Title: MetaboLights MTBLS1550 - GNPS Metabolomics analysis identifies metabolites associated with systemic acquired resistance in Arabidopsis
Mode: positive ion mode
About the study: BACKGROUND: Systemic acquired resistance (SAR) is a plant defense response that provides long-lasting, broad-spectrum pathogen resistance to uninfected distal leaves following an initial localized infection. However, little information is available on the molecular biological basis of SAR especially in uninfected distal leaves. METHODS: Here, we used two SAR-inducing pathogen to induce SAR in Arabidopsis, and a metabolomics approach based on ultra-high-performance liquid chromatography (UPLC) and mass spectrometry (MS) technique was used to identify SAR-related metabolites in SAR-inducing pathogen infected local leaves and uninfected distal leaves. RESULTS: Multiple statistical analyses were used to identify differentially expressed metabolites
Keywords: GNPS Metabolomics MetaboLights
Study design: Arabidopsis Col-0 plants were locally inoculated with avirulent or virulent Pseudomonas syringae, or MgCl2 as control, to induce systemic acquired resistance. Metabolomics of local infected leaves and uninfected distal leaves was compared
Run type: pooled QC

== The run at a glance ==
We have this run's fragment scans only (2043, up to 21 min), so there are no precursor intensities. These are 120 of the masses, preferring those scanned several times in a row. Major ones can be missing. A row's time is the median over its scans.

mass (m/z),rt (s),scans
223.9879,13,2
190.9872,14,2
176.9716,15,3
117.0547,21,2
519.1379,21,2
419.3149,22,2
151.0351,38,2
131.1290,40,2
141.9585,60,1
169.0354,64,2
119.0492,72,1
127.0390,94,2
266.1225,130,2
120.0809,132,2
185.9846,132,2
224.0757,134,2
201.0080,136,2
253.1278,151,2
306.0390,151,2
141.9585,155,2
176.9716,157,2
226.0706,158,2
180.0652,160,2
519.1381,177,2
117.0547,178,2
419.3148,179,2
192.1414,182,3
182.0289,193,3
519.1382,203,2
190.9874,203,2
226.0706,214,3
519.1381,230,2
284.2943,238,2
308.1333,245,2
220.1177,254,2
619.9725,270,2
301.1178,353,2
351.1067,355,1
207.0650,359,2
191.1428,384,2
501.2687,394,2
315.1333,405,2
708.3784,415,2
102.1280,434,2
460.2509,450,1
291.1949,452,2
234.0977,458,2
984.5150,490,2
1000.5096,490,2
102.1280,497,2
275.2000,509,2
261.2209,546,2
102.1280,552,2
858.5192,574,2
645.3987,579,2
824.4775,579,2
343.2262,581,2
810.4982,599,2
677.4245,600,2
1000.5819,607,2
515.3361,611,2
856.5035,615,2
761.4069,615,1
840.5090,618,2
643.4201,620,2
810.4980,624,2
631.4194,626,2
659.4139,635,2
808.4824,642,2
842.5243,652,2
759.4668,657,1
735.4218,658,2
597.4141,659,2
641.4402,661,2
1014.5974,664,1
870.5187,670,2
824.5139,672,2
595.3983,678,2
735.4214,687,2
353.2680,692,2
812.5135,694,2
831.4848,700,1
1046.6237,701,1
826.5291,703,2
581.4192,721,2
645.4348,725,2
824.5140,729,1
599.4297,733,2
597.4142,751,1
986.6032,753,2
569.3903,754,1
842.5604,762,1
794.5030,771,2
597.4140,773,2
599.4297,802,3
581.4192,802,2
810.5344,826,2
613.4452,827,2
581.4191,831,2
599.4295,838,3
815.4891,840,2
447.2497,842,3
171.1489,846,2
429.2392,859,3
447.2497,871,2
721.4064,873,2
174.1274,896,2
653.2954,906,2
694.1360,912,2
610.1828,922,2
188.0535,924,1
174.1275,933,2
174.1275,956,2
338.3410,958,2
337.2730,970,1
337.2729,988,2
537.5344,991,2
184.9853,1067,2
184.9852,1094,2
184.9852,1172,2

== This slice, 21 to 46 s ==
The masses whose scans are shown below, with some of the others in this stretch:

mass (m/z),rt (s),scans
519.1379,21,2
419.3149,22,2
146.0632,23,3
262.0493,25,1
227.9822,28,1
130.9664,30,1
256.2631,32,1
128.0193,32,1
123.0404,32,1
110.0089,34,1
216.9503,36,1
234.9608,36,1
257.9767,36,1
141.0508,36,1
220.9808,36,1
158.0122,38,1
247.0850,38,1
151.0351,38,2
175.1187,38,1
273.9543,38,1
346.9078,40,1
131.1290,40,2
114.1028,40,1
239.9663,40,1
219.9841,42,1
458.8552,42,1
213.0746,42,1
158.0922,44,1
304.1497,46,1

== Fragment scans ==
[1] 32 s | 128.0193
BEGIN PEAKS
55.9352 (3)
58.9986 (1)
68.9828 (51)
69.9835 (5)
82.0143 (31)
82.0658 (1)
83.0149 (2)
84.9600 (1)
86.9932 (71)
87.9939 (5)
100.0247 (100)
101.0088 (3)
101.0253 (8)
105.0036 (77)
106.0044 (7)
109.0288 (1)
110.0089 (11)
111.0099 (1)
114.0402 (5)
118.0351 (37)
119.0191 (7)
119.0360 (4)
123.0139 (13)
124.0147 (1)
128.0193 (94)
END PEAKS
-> Reads as magnesium adduct ion (MgC3H6NO3+).

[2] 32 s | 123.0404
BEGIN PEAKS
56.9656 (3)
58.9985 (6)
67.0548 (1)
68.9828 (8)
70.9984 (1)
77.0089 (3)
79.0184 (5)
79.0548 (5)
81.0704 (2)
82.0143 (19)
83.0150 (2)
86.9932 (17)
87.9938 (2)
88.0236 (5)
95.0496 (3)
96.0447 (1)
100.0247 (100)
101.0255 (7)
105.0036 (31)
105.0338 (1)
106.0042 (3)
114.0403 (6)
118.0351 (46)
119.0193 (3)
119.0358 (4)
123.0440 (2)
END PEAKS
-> Reads as magnesium adduct ion (MgC4H7N2O+).

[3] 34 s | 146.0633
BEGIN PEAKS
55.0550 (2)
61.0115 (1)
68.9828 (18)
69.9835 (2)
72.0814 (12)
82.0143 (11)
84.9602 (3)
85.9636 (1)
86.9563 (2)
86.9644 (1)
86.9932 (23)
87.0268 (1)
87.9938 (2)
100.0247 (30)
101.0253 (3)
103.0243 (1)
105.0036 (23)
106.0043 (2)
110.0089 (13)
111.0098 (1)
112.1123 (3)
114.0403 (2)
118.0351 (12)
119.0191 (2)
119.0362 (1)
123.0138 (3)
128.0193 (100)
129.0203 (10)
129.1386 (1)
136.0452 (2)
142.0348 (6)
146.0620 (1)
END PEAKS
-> Ion formula C6H12NOS+; adduct and structure open. A better scan would help confirm this. Some main peaks are unassigned, so the spectrum may be mixed.

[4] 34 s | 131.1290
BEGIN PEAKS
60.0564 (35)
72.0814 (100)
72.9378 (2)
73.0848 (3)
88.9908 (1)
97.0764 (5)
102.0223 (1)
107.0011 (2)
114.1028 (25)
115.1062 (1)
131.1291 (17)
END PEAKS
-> Level 2: Agmatine | C5H14N4 | [M+H]+ | N=C(N)NCCCCN.
Fragment ions: m/z 72.0814 C4H10N+ from *CCCCN | m/z 114.1028 C5H12N3+ (NH3 lost) | m/z 131.1291 precursor

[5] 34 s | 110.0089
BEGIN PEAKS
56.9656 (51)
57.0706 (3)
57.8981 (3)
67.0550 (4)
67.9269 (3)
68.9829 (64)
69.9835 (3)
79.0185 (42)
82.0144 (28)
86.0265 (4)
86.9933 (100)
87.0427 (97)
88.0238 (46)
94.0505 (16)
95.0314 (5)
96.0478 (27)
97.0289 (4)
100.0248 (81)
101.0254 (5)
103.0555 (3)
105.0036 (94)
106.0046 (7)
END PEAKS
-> Reads as magnesium adduct ion (MgC3H4NO2+).

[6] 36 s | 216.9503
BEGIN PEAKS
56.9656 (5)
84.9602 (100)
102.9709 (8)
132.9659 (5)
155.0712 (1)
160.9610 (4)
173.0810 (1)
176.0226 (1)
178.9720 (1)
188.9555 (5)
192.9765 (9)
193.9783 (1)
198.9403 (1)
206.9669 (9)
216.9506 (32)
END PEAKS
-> Reads as inorganic or metal-containing ion.

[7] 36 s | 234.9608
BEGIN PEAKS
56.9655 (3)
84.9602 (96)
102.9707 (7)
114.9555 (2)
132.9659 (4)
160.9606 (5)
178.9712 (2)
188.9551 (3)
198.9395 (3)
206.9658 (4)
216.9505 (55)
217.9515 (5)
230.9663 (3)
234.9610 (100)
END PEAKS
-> Reads as inorganic or metal-containing ion.

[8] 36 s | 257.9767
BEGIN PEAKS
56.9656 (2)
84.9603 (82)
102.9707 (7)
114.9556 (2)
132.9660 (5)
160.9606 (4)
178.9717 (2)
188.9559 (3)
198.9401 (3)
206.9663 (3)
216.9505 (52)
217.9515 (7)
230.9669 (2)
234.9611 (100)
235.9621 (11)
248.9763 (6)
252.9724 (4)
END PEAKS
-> Reads as inorganic or metal-containing ion.

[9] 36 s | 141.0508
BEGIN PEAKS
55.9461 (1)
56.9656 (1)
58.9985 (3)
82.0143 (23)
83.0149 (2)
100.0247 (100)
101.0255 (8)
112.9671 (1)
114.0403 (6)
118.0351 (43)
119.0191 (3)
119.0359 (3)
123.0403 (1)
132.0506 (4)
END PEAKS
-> Reads as magnesium adduct ion (MgC4H9N2O2+).

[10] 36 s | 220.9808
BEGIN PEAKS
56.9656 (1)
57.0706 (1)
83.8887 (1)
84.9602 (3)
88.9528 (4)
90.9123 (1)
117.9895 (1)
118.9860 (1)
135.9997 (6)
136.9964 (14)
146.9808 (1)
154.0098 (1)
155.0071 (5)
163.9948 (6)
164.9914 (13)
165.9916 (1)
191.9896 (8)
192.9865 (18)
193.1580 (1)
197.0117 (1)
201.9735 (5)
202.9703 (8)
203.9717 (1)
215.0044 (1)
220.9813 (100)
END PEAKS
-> Neutral losses: H2O to 202.9703, CO to 192.9865. Tentative formulas, best first: C7H10BrO3+ 0.20. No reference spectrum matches.

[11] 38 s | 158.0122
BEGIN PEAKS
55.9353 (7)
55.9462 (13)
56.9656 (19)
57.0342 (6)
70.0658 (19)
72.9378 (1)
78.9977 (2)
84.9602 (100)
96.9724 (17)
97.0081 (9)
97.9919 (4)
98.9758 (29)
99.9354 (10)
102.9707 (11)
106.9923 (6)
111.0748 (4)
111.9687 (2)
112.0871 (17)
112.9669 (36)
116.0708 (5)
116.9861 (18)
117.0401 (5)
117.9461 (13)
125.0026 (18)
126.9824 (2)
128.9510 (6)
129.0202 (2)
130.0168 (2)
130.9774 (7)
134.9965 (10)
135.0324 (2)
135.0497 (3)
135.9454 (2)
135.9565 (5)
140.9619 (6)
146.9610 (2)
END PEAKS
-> Reads as inorganic or metal-containing ion.

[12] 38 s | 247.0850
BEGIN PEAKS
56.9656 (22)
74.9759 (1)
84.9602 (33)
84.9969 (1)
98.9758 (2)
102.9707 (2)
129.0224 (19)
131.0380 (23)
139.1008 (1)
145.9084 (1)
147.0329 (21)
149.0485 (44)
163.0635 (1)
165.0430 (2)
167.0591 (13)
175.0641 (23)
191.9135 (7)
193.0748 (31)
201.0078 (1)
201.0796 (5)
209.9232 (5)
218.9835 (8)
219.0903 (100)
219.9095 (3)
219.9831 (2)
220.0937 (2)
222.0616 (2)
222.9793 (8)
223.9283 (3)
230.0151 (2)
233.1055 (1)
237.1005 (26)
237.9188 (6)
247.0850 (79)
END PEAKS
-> Reads as calcium adduct ion (CaC9H19O5+).

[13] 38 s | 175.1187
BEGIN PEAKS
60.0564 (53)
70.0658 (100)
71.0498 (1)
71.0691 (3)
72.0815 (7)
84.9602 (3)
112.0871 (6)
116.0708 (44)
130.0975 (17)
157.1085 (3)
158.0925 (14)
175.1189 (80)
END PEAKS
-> [M+H]+ of Arginine (C6H14N4O2); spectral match. N=C(N)NCCCC(N)C(=O)O. Compound class: Carboxylic acids and derivatives.
Fragment ions: m/z 70.0658 C4H8N+ | m/z 71.0498 C4H7O+ | m/z 72.0815 C4H10N+ | m/z 112.0871 C5H10N3+ (CH5NO2 lost) | m/z 116.0708 C5H10NO2+ from *CCCC(N)C(=O)O | m/z 130.0975 C5H12N3O+ (CH3NO lost) | m/z 158.0925 C6H12N3O2+ (NH3 lost) | m/z 175.1189 precursor

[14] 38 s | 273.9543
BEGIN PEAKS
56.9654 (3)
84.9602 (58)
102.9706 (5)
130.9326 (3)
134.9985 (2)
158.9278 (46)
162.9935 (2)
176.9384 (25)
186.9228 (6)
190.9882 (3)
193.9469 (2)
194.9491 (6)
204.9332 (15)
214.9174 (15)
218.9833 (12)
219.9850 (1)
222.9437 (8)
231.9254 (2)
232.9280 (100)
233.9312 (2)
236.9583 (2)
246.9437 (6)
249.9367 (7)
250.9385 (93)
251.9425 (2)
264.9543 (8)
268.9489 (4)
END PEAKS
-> Reads as inorganic or metal-containing ion.

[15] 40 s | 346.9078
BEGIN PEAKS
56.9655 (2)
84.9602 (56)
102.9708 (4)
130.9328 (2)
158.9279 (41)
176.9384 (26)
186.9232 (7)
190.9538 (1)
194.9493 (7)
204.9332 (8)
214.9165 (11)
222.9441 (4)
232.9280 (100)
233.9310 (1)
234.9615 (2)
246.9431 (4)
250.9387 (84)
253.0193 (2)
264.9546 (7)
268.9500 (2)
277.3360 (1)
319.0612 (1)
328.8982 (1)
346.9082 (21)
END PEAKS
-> Reads as inorganic or metal-containing ion.

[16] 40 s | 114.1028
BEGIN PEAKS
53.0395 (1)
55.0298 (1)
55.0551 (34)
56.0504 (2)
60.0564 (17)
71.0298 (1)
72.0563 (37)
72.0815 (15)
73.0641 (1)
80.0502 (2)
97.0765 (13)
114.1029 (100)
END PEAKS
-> Comes out with scan 4, and together they fit one molecule, C5H14N4, as [M+H]+ there and [M+H-NH3]+ here. That would make the ion C5H12N3+.
Candidates for C5H11N3 [M+H]+, with the chance of each: 2-but-3-enylguanidine, C=CCCN=C(N)N 34% | 2-(cyclopropylmethyl)guanidine, NC(N)=NCC1CC1 5% | something else 61%
Fragment ions: m/z 55.0551 C4H7+ (CH5N3 lost) | m/z 56.0504 C3H6N+ (C2H6N2 lost) | m/z 72.0815 C4H10N+ (CH2N2 lost) | m/z 97.0765 C5H9N2+ (NH3 lost) | m/z 114.1029 precursor

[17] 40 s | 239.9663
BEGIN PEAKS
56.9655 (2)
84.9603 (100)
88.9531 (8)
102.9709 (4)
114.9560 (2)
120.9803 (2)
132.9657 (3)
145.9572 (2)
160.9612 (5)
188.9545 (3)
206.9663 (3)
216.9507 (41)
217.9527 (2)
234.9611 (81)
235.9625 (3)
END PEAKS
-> Reads as inorganic or metal-containing ion.

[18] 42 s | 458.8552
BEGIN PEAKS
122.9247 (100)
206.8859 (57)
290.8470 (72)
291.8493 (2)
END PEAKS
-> Reads as inorganic or metal-containing ion.

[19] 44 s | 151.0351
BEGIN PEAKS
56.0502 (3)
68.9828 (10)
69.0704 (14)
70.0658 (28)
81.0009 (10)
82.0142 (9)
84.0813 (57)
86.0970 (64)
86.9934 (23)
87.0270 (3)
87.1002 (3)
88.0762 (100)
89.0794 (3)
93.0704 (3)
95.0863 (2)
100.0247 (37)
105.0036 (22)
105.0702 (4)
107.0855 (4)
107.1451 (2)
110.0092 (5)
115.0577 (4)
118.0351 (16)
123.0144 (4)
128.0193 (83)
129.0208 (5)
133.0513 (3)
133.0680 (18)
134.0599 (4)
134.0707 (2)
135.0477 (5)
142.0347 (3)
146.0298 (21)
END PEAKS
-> Reads as magnesium adduct ion (MgC5H7N2O2+). A better scan would help confirm this.

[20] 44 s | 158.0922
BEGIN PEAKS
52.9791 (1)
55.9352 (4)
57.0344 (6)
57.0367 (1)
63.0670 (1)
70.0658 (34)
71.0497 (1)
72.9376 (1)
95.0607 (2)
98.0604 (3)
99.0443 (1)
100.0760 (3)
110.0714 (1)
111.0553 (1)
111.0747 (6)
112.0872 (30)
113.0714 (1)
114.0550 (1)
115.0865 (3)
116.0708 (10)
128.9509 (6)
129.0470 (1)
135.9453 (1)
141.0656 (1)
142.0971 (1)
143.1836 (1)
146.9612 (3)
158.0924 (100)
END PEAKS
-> Ion C6H12N3O2+, likely [M+H]+ of C6H11N3O2; structure open. Class: Carboxylic acids and derivatives.
Candidates for C6H11N3O2 [M+H]+, with the chance of each: 2-amino-5-(cyanoamino)pentanoic acid, N#CNCCCC(N)C(=O)O 30% | NC1=NCCCC(C(=O)O)N1 23% | 2-amino-2-(propyliminomethylimino)acetic acid, CCCN=CN=C(N)C(=O)O 4% | something else 43%
Fragment ions: m/z 57.0344 C3H5O+ | m/z 70.0658 C4H8N+ (C2H4N2O2 lost) | m/z 95.0607 C5H7N2+ (CH5NO2 lost) | m/z 98.0604 C5H8NO+ (CH4N2O lost) | m/z 100.0760 C5H10NO+ (CH2N2O lost) | m/z 112.0872 C5H10N3+ (CH2O2 lost) | m/z 113.0714 C5H9N2O+ (CH3NO lost) | m/z 115.0865 C5H11N2O+ (HNCO lost) | m/z 116.0708 C5H10NO2+ (CH2N2 lost) | m/z 158.0924 precursor

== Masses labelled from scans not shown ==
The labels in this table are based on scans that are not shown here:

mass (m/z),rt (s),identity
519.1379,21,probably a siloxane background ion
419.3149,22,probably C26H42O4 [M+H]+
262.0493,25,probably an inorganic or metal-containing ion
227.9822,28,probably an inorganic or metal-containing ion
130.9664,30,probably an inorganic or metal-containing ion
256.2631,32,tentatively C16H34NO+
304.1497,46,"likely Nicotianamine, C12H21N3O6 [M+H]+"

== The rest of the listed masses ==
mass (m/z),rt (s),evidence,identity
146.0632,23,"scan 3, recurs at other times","probably C6H12NOS+ (the spectrum may be mixed) (perhaps background, or a peak's tail)"
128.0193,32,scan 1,probably a magnesium adduct ion
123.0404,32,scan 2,probably a magnesium adduct ion
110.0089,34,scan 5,probably a magnesium adduct ion
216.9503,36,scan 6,probably an inorganic or metal-containing ion
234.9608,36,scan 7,probably an inorganic or metal-containing ion
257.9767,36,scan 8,probably an inorganic or metal-containing ion
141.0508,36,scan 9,probably a magnesium adduct ion
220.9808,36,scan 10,unknown
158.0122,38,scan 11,probably an inorganic or metal-containing ion
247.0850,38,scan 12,probably a calcium adduct ion
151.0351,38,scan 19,probably a magnesium adduct ion
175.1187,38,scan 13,"putatively Arginine, C6H14N4O2 [M+H]+"
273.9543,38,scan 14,probably an inorganic or metal-containing ion
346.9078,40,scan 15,probably an inorganic or metal-containing ion
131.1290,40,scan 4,"putatively Agmatine, C5H14N4 [M+H]+"
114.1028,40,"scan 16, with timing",probably [M+H-NH3]+ of the molecule that gives 131.1290 (putatively Agmatine)
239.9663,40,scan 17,probably an inorganic or metal-containing ion
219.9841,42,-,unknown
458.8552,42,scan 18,probably an inorganic or metal-containing ion
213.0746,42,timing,probably [M+K]+ of the molecule that gives 175.1187 (putatively Arginine)
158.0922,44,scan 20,probably C6H11N3O2 [M+H]+

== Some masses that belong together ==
- At 38 s, 2 masses probably come from one molecule, putatively Arginine (C6H14N4O2): 175.1187 [M+H]+ and 213.0746 [M+K]+.
- At 40 s, 2 masses probably come from one molecule, putatively Agmatine (C5H14N4): 131.1290 [M+H]+ and 114.1028 [M+H-NH3]+.